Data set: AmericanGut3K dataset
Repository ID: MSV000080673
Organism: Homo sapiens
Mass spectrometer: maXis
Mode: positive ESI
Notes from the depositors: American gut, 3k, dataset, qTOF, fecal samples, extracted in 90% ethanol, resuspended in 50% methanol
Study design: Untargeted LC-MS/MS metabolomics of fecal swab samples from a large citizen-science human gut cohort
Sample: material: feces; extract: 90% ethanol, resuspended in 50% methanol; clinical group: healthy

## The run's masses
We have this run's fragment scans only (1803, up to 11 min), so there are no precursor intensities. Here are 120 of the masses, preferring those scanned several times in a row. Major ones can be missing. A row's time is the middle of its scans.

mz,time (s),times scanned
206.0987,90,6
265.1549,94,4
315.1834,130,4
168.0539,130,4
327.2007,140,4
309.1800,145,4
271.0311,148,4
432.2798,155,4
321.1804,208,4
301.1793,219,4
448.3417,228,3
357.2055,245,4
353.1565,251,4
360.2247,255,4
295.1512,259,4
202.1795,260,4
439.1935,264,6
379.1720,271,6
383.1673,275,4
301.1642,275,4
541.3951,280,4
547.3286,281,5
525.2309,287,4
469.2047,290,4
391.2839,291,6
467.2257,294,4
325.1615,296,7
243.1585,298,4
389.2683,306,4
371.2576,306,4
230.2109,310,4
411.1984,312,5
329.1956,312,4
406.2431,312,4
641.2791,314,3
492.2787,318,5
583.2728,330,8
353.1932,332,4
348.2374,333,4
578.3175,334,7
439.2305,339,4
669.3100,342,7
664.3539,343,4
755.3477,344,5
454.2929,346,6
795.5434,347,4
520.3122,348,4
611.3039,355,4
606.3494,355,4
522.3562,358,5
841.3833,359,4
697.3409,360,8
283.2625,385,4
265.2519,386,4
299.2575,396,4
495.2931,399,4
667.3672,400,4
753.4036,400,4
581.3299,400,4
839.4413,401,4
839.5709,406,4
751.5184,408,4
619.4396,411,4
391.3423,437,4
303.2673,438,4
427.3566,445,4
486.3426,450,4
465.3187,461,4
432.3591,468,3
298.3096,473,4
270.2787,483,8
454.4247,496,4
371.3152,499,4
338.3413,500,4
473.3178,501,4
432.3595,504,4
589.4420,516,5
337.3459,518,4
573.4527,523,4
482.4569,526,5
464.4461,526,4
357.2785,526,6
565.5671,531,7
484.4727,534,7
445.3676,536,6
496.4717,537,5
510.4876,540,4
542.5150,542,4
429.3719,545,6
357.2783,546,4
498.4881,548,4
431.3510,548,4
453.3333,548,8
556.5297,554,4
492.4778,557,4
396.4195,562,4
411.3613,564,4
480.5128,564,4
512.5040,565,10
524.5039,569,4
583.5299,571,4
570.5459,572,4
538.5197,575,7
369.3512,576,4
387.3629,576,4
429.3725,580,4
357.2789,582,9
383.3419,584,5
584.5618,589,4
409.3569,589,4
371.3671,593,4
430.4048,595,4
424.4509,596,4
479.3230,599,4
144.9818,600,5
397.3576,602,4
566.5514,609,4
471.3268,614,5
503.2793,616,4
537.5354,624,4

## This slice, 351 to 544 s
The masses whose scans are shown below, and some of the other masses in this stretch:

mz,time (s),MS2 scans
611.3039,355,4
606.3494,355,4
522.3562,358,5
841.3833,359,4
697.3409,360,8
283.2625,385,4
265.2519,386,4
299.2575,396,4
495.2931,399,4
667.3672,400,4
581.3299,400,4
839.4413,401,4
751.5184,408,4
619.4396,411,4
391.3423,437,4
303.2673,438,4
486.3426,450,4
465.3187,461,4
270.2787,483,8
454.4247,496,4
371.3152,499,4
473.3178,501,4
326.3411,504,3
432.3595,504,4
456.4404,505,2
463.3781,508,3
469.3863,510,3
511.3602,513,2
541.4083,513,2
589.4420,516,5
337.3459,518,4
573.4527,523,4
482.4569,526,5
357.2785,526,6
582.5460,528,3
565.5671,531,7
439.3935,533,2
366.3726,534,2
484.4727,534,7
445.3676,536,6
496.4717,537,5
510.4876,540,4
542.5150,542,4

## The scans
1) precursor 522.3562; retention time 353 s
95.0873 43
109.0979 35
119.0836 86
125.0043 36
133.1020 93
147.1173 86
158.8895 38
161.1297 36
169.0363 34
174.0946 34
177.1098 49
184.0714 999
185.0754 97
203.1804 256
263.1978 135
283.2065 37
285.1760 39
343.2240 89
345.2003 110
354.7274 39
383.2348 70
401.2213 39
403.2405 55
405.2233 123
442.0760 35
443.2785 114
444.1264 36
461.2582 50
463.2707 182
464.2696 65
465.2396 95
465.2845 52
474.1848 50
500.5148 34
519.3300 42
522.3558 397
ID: Composition C26H53NO7P+; not identified further. This scan alone may not settle the call.

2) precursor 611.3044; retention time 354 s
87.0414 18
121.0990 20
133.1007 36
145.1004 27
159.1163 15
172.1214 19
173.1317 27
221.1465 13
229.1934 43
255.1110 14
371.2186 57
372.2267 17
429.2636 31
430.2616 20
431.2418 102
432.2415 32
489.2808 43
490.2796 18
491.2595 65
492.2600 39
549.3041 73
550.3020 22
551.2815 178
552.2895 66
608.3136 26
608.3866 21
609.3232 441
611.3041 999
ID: Losses from the precursor: C2H4O2 to 551.2815, C6H12O6 to 431.2418. Best ion formula, uncertain: C29H48NaO12+. This scan alone may not settle the call. Estimated probability 0.79.

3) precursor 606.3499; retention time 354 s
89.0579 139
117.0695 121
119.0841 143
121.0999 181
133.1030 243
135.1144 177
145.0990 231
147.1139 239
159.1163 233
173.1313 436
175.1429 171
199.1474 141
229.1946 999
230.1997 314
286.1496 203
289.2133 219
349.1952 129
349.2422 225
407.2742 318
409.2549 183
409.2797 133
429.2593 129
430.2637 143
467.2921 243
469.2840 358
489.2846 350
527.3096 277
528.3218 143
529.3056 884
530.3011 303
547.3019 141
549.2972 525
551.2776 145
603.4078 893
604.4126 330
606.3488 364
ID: Best ion formula, uncertain: C29H52NO12+. This scan alone may not settle the call.

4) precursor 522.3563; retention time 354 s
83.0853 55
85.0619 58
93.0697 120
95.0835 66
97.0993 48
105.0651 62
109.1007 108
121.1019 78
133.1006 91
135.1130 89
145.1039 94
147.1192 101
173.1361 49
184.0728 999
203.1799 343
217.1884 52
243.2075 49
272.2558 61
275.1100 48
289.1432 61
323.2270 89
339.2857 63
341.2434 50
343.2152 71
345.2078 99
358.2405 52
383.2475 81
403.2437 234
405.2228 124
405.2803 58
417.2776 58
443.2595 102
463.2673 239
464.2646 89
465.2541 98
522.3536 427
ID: Best ion formula, uncertain: C26H53NO7P+. Estimated probability 0.60.

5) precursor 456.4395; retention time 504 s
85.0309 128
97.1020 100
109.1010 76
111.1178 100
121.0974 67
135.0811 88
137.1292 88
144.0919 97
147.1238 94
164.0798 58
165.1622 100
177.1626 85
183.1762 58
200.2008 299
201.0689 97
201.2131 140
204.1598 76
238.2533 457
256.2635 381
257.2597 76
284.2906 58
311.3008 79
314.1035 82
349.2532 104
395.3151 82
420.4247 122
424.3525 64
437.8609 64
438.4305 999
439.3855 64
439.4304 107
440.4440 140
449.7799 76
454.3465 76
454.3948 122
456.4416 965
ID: Likely the lipid Cer 28:0;O2 (C28H57NO3, [M+H]+). Estimated probability 0.79.

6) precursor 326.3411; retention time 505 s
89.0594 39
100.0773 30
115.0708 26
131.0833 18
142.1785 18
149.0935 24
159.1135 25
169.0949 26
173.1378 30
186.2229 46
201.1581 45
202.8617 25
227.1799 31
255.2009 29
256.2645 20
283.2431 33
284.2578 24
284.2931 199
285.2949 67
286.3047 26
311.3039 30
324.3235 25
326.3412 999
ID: Losses from the precursor: C3H6 to 284.2931. Composition C21H44NO+; not identified further.

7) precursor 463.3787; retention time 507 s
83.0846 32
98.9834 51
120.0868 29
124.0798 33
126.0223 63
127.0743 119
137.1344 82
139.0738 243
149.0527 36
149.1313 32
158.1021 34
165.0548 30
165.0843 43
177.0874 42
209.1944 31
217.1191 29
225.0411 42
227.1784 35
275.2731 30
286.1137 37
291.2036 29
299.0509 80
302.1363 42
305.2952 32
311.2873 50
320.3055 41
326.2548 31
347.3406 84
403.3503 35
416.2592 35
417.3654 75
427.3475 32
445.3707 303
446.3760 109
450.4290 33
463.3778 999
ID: Best ion formula, uncertain: C29H51O4+.

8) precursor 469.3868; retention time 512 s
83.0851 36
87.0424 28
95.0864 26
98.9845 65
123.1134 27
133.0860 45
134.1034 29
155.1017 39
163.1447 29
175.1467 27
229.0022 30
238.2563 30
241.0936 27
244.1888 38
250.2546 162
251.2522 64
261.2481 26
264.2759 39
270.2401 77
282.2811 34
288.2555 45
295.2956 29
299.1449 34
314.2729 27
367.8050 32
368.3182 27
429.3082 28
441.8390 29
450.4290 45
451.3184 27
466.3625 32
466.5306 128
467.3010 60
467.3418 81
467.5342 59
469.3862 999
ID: Best ion formula, uncertain: C26H54NaO5+. This ion alone may not settle the call.

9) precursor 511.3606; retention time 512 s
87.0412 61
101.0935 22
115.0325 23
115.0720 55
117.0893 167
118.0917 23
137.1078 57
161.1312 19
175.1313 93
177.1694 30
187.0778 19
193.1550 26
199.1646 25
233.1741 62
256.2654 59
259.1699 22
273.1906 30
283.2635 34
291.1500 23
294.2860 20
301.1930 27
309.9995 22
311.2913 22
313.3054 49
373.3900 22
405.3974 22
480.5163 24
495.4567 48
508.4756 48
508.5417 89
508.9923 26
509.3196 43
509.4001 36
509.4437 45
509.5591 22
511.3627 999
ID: Best ion formula, uncertain: C27H52NaO7+. This ion alone may not settle the call.

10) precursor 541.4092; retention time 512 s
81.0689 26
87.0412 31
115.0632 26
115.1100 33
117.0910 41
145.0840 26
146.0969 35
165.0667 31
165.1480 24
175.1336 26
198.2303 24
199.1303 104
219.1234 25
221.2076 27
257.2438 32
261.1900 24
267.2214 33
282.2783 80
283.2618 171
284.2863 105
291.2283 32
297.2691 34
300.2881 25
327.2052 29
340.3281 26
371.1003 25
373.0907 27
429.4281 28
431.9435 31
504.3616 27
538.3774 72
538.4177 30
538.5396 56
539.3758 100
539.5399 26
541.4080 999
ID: Low-mass fragments fit 146.0969 C10H12N+, 117.0910 C6H13O2+. No formula scored well. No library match.

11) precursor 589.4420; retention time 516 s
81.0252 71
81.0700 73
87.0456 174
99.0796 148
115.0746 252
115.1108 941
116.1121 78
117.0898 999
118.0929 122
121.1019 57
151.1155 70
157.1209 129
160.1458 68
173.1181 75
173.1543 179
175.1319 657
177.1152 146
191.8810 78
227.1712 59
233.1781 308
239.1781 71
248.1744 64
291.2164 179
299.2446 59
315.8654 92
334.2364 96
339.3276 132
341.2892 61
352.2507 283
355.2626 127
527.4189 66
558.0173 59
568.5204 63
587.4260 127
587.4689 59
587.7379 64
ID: Low-mass fragments fit 173.1543 C10H21O2+, 121.1019 C9H13+, 81.0700 C6H9+. No formula scored well. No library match.

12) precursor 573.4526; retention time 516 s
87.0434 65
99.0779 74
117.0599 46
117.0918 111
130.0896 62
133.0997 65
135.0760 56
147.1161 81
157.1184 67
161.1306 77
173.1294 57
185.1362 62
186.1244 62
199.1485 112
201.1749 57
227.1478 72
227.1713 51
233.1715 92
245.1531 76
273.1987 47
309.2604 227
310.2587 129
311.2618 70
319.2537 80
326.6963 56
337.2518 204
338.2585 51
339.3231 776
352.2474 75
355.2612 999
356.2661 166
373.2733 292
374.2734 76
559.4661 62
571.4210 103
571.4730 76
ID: Composition C36H61O5+; not identified further. This scan alone may not settle the call. Estimated probability 0.94.

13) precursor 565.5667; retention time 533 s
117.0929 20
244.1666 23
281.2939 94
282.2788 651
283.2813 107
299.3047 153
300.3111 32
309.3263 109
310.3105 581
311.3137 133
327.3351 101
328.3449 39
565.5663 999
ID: [M+H]+ of C36H72N2O2; probably N-[2-(hexadecanoylamino)ethyl]octadecanamide, CCCCCCCCCCCCCCCCCC(=O)NCCNC(=O)CCCCCCCCCCCCCCC or a near isomer. Estimated probability 0.73.

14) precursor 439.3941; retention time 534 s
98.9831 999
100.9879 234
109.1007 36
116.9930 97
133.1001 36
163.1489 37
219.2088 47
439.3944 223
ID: Composition C31H51O+; not identified further. This scan alone may not settle the call. Much of the strong signal is not assigned to this ion.

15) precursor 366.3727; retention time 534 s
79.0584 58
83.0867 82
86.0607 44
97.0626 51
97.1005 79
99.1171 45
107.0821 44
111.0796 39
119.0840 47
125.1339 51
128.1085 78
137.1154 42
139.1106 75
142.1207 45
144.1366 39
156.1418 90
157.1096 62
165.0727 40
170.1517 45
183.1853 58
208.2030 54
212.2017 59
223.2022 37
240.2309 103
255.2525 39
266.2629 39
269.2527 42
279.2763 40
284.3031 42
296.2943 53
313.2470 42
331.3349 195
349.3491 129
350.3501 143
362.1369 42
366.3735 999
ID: Losses from the precursor: H2O + NH3 to 331.3349. Best ion formula, uncertain: C24H48NO+. This scan alone may not settle the call.

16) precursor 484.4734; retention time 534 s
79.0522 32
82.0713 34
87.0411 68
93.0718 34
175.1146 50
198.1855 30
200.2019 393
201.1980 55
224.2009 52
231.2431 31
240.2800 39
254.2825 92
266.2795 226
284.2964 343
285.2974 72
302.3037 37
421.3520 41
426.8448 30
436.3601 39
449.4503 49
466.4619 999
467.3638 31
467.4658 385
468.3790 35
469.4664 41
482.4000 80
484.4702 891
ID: Losses from the precursor: H2O to 466.4619. Likely formula C30H61NO3 ([M+H]+, ion C30H62NO3+). This scan alone may not settle the call. Estimated probability 0.90.

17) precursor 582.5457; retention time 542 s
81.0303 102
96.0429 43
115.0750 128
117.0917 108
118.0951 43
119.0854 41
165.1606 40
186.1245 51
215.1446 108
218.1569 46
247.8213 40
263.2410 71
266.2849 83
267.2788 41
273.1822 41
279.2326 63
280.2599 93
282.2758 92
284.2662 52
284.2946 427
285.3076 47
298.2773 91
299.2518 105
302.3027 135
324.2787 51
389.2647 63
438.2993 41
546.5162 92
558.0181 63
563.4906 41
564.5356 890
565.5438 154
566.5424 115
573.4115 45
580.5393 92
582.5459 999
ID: Losses from the precursor: H2O to 564.5356. Likely the lipid Cer 36:1;O3 (C36H71NO4, [M+H]+). Estimated probability 0.75.

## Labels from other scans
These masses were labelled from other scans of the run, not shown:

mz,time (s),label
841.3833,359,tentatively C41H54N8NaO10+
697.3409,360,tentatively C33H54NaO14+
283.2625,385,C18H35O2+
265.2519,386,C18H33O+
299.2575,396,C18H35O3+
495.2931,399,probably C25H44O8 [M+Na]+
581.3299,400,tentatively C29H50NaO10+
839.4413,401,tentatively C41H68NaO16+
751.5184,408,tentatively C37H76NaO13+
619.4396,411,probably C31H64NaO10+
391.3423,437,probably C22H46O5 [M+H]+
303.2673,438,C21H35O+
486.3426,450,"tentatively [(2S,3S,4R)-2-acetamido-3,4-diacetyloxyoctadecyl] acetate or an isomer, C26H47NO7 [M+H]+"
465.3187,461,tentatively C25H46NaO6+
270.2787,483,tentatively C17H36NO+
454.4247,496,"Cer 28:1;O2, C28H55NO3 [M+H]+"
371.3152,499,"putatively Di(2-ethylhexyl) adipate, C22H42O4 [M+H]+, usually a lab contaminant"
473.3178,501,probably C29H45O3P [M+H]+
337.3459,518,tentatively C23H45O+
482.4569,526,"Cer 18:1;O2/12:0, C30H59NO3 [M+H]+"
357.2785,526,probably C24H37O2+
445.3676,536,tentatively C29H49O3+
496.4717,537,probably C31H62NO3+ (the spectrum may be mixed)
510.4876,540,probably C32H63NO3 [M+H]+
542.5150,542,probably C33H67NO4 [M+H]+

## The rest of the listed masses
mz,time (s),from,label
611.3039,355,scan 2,tentatively C29H48NaO12+
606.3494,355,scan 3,tentatively C29H52NO12+
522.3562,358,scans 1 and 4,probably C26H53NO7P+
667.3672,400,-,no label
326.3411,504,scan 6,probably C21H44NO+
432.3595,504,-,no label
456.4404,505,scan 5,"likely Cer 28:0;O2, C28H57NO3 [M+H]+"
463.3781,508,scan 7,tentatively C29H51O4+
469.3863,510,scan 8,tentatively C26H54NaO5+
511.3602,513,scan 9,tentatively C27H52NaO7+
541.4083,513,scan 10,no label
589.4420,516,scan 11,no label
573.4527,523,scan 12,probably C36H61O5+
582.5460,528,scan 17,"likely Cer 36:1;O3, C36H71NO4 [M+H]+"
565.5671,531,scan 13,"likely N-[2-(hexadecanoylamino)ethyl]octadecanamide or an isomer, C36H72N2O2 [M+H]+, usually a lab contaminant"
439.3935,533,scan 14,probably C31H51O+ (the spectrum may be mixed)
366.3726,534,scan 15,tentatively C24H48NO+
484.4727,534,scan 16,probably C30H61NO3 [M+H]+